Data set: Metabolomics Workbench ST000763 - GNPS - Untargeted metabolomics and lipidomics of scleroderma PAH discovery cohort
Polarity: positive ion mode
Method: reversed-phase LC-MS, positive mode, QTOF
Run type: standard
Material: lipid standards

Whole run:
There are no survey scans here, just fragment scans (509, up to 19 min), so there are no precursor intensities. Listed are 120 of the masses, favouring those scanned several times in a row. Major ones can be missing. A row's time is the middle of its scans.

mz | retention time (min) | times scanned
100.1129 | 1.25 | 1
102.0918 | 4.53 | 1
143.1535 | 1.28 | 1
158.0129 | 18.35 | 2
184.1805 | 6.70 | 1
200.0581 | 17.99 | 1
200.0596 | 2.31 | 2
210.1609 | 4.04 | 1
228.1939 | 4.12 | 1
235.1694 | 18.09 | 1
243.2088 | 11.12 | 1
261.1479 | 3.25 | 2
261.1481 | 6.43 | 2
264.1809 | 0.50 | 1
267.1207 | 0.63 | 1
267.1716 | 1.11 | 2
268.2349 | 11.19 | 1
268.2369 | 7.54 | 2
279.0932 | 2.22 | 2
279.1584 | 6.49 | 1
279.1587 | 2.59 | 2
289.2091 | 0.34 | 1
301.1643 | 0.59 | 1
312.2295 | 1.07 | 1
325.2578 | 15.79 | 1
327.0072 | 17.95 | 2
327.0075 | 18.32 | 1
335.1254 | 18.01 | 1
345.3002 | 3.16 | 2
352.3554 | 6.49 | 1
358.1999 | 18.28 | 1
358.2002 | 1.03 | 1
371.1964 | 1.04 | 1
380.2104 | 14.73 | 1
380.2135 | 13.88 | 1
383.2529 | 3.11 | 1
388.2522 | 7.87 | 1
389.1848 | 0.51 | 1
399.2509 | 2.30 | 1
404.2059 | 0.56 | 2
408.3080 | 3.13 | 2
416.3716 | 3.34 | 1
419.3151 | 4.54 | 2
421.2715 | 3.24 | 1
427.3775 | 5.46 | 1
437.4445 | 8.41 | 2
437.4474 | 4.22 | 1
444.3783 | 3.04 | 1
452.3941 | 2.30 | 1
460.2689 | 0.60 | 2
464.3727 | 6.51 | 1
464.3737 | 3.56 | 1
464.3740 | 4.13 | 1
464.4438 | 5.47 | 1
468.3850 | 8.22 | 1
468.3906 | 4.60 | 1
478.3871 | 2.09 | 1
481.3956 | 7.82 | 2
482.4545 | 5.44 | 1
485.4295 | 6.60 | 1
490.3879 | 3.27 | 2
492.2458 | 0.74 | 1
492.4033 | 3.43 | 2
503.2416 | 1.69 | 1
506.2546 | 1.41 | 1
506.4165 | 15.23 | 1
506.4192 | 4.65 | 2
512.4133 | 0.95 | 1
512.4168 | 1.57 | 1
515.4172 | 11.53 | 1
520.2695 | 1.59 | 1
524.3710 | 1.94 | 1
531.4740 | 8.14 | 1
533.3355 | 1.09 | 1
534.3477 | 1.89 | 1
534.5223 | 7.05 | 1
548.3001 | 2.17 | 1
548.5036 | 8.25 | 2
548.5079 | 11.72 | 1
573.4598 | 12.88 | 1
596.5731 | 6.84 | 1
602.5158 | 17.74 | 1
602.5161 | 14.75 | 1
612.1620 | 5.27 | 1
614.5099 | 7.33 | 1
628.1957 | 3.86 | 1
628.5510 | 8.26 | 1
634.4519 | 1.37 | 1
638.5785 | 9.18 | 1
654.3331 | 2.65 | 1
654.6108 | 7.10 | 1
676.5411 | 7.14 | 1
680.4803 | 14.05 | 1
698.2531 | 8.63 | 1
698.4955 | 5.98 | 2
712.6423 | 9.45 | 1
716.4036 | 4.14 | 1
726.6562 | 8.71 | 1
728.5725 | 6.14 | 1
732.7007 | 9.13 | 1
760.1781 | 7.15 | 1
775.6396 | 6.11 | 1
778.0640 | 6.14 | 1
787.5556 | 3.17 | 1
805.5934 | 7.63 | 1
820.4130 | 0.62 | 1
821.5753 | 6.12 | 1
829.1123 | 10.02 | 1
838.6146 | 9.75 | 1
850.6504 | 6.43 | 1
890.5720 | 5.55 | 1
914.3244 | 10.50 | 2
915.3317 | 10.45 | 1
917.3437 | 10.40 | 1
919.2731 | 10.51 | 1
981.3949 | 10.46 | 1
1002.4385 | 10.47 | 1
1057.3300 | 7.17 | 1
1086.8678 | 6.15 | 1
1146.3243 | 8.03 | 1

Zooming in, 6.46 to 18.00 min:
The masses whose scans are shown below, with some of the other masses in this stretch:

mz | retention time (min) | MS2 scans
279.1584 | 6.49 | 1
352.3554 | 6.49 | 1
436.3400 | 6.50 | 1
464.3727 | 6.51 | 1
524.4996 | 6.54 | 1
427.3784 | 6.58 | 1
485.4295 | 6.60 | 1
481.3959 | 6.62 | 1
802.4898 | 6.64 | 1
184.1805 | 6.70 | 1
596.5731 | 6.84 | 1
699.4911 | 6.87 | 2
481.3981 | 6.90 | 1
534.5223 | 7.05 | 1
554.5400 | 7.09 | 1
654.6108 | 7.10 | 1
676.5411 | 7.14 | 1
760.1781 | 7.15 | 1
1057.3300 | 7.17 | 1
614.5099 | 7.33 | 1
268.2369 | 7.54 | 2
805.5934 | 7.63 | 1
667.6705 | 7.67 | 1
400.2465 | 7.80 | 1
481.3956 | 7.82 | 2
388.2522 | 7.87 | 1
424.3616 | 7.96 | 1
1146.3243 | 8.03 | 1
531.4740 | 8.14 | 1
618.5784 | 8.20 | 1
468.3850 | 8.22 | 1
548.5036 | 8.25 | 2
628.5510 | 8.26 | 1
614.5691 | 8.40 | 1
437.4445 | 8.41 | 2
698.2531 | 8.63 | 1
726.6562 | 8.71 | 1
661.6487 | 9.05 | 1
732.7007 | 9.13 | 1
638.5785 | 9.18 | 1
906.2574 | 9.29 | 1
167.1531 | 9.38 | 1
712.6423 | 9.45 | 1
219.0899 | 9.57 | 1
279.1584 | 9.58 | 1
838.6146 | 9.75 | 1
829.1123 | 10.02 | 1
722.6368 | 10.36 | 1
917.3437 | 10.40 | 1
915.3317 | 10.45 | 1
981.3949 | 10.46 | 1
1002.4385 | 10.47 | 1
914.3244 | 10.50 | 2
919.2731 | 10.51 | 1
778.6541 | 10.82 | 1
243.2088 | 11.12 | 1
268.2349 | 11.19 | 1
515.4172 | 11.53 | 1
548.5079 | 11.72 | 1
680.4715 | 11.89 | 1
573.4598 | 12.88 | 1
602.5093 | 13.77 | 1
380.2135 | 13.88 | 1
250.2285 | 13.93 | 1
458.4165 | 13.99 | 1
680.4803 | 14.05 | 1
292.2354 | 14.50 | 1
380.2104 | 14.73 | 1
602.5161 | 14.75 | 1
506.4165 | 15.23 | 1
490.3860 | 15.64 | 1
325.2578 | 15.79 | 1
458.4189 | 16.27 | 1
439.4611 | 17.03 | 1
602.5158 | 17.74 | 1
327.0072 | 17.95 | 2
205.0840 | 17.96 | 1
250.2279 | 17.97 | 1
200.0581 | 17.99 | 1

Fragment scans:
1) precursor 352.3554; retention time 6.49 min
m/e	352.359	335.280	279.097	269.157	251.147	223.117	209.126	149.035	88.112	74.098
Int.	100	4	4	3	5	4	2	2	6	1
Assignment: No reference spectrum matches. No confident formula. Fragments with one fitting formula: 88.112 C5H14N+, 74.098 C4H12N+.

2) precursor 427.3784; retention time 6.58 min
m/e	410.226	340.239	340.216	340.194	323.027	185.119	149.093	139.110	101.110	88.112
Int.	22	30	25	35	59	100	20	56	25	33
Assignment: Best ion formula, uncertain: C26H51O4+.

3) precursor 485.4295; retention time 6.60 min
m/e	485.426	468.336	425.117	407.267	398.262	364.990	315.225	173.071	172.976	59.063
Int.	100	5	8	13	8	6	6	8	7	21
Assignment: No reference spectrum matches. No confident formula.

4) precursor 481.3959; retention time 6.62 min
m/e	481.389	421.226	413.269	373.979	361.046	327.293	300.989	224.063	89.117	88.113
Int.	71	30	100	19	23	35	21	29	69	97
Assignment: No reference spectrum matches. No confident formula. Fragments with one fitting formula: 88.113 C5H14N+.

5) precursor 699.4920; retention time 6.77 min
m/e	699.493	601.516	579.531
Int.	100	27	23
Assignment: Likely formula C37H73O8P ([M+Na]+, ion C37H73NaO8P+). Class: Glycerophospholipids.
Fragment ions:
579.531 C35H72NaO4+ (C2HO4P lost)
601.516 C37H70NaO4+ (H3PO4 lost)
699.493 C37H73NaO8P+ precursor

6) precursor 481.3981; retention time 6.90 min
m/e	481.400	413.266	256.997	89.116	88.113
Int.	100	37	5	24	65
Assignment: Best ion formula, uncertain: C28H53N2O4+. This ion alone may not settle the call.
Fragment ions:
88.113 C5H14N+
481.400 C28H53N2O4+ precursor

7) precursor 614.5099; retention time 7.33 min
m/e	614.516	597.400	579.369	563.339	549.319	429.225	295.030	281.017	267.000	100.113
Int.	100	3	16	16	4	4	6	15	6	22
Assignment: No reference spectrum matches. No confident formula. Fragments with one fitting formula: 100.113 C6H14N+.

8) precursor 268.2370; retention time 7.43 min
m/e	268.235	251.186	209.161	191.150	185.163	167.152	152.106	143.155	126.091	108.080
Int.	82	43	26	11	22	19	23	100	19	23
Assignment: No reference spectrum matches. No confident formula. Fragments with one fitting formula: 143.155 C8H19N2+.

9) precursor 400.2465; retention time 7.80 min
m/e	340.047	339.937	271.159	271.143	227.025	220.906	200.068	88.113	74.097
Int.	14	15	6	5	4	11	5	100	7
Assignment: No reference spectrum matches. No confident formula. Fragments with one fitting formula: 88.113 C5H14N+, 74.097 C4H12N+.

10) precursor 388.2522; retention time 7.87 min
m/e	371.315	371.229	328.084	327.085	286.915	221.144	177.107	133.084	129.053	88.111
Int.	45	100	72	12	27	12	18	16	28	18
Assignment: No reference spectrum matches. No confident formula. Mass differences fit NH3 to 371.229. Fragments with one fitting formula: 88.111 C5H14N+.

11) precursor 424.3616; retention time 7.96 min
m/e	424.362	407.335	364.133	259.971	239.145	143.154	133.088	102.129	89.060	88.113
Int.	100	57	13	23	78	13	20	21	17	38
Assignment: Best ion formula, uncertain: C22H50NO6+.

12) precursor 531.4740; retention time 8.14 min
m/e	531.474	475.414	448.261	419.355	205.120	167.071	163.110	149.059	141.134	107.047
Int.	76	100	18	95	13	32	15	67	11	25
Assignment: Tentatively Irganox 1076, CCCCCCCCCCCCCCCCCCOC(=O)CCc1cc(C(C)(C)C)c(O)c(C(C)(C)C)c1 or a related isomer (C35H62O3, [M+H]+). Class: Fatty Acyls. A better scan would help confirm this.
Fragment ions:
149.059 C9H9O2+
167.071 C9H11O3+
419.355 C27H47O3+ (C8H16 lost)
475.414 C31H55O3+ (C4H8 lost)
531.474 C35H63O3+ precursor

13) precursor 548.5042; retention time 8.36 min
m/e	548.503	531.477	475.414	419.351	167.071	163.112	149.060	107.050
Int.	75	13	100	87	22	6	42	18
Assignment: Likely Irganox 1076, CCCCCCCCCCCCCCCCCCOC(=O)CCc1cc(C(C)(C)C)c(O)c(C(C)(C)C)c1 or a close isomer (C35H62O3, [M+NH4]+). Class: Fatty Acyls.
Ranked candidates for C35H62O3 [M+NH4]+:
Irganox 1076, CCCCCCCCCCCCCCCCCCOC(=O)CCc1cc(C(C)(C)C)c(O)c(C(C)(C)C)c1, p=41%
other, p=59%
Fragment ions:
107.050 C7H7O+
149.060 C9H9O2+
163.112 C11H15O+
167.071 C9H11O3+
419.351 C27H47O3+ (C8H19N lost)
475.414 C31H55O3+ (C4H11N lost)
531.477 C35H63O3+ (NH3 lost)
548.503 C35H66NO3+ precursor

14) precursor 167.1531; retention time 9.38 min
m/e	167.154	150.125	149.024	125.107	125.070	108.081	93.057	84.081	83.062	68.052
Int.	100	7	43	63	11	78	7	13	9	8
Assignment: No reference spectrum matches. No confident formula. Mass differences fit C3H6 to 125.107, C3H9N to 108.081. Fragments with one fitting formula: 125.107 C7H13N2+, 108.081 C7H10N+, 84.081 C5H10N+.

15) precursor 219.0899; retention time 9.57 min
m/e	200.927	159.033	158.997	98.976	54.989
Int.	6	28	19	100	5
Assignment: Likely metal adduct ion.

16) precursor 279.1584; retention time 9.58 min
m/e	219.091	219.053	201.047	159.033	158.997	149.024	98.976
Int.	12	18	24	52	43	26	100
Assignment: Reads as calcium adduct ion (CaC10H27N2O4+).

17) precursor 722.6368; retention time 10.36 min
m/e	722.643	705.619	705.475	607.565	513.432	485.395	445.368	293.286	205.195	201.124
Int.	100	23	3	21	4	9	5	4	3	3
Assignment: Best ion formula, uncertain: C48H84NO3+.
Fragment ions:
205.195 C15H25+
293.286 C20H37O+
445.368 C29H49O3+
513.432 C34H57O3+
705.619 C48H81O3+ (NH3 lost)
722.643 C48H84NO3+ precursor

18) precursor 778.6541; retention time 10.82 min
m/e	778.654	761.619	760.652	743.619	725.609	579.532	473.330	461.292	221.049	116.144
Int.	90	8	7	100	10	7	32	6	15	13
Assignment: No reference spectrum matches. No confident formula. Mass differences fit H2O + NH3 to 743.619. Fragments with one fitting formula: 116.144 C7H18N+.

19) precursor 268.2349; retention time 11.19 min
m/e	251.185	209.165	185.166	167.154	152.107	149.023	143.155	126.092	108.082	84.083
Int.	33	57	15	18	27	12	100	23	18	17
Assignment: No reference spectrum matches. No confident formula. Fragments with one fitting formula: 143.155 C8H19N2+.

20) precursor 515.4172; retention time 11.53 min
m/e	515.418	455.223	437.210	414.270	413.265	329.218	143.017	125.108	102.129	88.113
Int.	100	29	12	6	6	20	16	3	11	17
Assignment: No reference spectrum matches. No confident formula. Fragments with one fitting formula: 125.108 C7H13N2+, 102.129 C6H16N+, 88.113 C5H14N+.

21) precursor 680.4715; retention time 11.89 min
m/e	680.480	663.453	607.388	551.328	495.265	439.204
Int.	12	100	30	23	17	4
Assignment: Likely Tris(2,4-di-tert-butylphenyl)phosphate, CC(C)(C)c1ccc(OP(=O)(Oc2ccc(C(C)(C)C)cc2C(C)(C)C)Oc2ccc(C(C)(C)C)cc2C(C)(C)C)c(C(C)(C)C)c1 (C42H63O4P, [M+NH4]+). Class: Organic phosphoric acids and derivatives.
Ranked candidates for C42H63O4P [M+NH4]+:
Tris(2,4-di-tert-butylphenyl)phosphate, CC(C)(C)c1ccc(OP(=O)(Oc2ccc(C(C)(C)C)cc2C(C)(C)C)Oc2ccc(C(C)(C)C)cc2C(C)(C)C)c(C(C)(C)C)c1, p=73%
tris(3,5-ditert-butylphenyl) phosphate, CC(C)(C)c1cc(OP(=O)(Oc2cc(C(C)(C)C)cc(C(C)(C)C)c2)Oc2cc(C(C)(C)C)cc(C(C)(C)C)c2)cc(C(C)(C)C)c1, p=4%
other, p=23%
Fragment ions:
439.204 C26H32O4P+
495.265 C30H40O4P+ (C12H27N lost)
551.328 C34H48O4P+ (C8H19N lost)
607.388 C38H56O4P+ (C4H11N lost)
663.453 C42H64O4P+ (NH3 lost)
680.480 C42H67NO4P+ precursor

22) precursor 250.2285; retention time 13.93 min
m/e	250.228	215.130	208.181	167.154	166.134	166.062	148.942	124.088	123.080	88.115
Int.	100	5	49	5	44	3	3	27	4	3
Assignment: Likely formula C15H27N3 ([M+H]+, ion C15H28N3+).
Fragment ions:
124.088 C6H10N3+ (C9H18 lost)
166.134 C9H16N3+ (C6H12 lost)
167.154 C10H19N2+ (C5H9N lost)
208.181 C12H22N3+ (C3H6 lost)
250.228 C15H28N3+ precursor

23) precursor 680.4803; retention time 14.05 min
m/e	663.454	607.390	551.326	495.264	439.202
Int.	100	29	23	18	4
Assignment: Likely Tris(2,4-di-tert-butylphenyl)phosphate, CC(C)(C)c1ccc(OP(=O)(Oc2ccc(C(C)(C)C)cc2C(C)(C)C)Oc2ccc(C(C)(C)C)cc2C(C)(C)C)c(C(C)(C)C)c1 or a close isomer (C42H63O4P, [M+NH4]+). Class: Organic phosphoric acids and derivatives.
Ranked candidates for C42H63O4P [M+NH4]+:
Tris(2,4-di-tert-butylphenyl)phosphate, CC(C)(C)c1ccc(OP(=O)(Oc2ccc(C(C)(C)C)cc2C(C)(C)C)Oc2ccc(C(C)(C)C)cc2C(C)(C)C)c(C(C)(C)C)c1, p=36%
other, p=64%
Fragment ions:
439.202 C26H32O4P+
495.264 C30H40O4P+ (C12H27N lost)
551.326 C34H48O4P+ (C8H19N lost)
607.390 C38H56O4P+ (C4H11N lost)
663.454 C42H64O4P+ (NH3 lost)

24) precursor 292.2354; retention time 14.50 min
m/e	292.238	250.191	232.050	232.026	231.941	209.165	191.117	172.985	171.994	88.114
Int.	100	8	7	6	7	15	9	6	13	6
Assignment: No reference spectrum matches. No confident formula. Mass differences fit C3H6 to 250.191.

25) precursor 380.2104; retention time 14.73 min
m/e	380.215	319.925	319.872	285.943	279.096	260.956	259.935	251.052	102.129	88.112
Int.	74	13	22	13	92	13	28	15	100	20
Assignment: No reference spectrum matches. No confident formula. Fragments with one fitting formula: 102.129 C6H16N+, 88.112 C5H14N+.

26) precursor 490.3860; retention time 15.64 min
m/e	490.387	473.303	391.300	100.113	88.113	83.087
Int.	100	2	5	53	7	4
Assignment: Likely formula C30H51NO4 ([M+H]+, ion C30H52NO4+).
Fragment ions:
88.113 C5H14N+
100.113 C6H14N+
391.300 C28H39O+
490.387 C30H52NO4+ precursor

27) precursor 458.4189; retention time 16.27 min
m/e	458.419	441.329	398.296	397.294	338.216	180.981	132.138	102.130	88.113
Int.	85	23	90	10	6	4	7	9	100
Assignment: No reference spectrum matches. No confident formula. Fragments with one fitting formula: 132.138 C7H18NO+, 88.113 C5H14N+.

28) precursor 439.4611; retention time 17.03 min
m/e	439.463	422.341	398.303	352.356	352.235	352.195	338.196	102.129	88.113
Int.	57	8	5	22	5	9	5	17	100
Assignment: Best ion formula, uncertain: C28H59N2O+. A better scan would help confirm this.
Fragment ions:
88.113 C5H14N+
352.356 C23H46NO+ (C5H13N lost)
439.463 C28H59N2O+ precursor

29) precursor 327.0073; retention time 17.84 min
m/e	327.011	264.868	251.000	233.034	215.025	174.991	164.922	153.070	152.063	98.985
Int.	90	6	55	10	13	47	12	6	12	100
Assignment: Best ion formula, uncertain: C9H19Cl3O4P+.

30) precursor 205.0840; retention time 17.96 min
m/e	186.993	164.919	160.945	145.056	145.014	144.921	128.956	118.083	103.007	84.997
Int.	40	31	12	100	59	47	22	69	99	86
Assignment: Reads as calcium adduct ion (CaC6H17N2O3+). A better scan would help confirm this.

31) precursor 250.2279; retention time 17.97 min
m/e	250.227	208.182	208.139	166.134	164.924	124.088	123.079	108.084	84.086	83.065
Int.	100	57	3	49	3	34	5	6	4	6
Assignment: Likely formula C15H27N3 ([M+H]+, ion C15H28N3+).
Fragment ions:
124.088 C6H10N3+ (C9H18 lost)
166.134 C9H16N3+ (C6H12 lost)
208.182 C12H22N3+ (C3H6 lost)
250.227 C15H28N3+ precursor

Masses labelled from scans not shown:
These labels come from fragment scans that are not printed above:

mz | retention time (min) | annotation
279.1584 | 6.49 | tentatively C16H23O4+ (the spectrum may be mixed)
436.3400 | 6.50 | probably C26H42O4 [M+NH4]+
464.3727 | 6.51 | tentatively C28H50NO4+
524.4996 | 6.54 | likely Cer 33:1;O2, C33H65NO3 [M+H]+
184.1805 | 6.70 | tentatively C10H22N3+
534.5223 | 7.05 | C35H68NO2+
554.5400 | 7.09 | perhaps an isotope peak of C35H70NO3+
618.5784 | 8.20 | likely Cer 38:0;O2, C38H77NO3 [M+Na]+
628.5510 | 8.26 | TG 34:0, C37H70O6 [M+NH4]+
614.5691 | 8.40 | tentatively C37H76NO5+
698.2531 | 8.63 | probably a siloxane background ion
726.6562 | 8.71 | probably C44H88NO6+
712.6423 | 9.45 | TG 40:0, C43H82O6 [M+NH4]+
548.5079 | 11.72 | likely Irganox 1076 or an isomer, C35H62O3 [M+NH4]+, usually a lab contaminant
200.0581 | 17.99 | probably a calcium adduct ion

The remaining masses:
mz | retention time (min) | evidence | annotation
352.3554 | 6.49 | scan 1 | unknown
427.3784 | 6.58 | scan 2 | tentatively C26H51O4+
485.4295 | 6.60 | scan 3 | unknown
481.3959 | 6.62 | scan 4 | unknown
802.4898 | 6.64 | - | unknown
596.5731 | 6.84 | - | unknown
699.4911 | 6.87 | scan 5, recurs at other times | probably C37H73O8P [M+Na]+ (perhaps background, or a peak's tail)
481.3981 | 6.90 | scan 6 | tentatively C28H53N2O4+
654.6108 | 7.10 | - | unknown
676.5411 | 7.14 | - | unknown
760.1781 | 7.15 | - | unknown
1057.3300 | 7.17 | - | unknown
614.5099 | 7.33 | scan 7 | unknown
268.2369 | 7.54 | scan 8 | unknown
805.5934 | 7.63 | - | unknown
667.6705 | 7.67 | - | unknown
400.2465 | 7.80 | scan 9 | unknown
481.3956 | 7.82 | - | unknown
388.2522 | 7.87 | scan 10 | unknown
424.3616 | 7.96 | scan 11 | tentatively C22H50NO6+
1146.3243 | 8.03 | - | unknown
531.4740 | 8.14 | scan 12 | tentatively Irganox 1076 or an isomer, C35H62O3 [M+H]+, usually a lab contaminant
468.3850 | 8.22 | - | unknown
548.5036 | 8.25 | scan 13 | likely Irganox 1076 or an isomer, C35H62O3 [M+NH4]+, usually a lab contaminant
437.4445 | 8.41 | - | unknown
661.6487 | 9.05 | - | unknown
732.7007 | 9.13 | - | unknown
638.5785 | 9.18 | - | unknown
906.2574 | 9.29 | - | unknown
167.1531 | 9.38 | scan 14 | unknown
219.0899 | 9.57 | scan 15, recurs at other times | probably a metal adduct ion (perhaps background, or a peak's tail)
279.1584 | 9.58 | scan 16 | probably a calcium adduct ion
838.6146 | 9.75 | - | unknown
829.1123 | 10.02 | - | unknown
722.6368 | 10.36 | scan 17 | tentatively C48H84NO3+
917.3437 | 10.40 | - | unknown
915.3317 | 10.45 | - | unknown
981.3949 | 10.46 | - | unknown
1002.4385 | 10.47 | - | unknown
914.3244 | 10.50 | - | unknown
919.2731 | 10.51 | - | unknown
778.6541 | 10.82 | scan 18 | unknown
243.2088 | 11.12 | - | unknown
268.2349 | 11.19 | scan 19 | unknown
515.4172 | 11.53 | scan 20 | unknown
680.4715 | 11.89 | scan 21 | likely Tris(2,4-di-tert-butylphenyl)phosphate, C42H63O4P [M+NH4]+, usually a lab contaminant
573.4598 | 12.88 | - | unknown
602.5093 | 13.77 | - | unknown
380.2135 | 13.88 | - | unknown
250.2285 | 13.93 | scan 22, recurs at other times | probably C15H27N3 [M+H]+ (perhaps background, or a peak's tail)
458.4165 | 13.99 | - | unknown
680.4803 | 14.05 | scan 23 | likely Tris(2,4-di-tert-butylphenyl)phosphate or an isomer, C42H63O4P [M+NH4]+, usually a lab contaminant
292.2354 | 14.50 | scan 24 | unknown
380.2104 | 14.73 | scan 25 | unknown
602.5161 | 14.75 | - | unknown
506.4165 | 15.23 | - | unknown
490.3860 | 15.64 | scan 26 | probably C30H51NO4 [M+H]+
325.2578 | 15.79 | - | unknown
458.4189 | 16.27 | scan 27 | unknown
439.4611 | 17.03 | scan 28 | tentatively C28H59N2O+
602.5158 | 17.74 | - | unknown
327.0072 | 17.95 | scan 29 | tentatively C9H19Cl3O4P+
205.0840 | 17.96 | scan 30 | probably a calcium adduct ion
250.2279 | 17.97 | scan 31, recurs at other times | probably C15H27N3 [M+H]+ (perhaps background, or a peak's tail)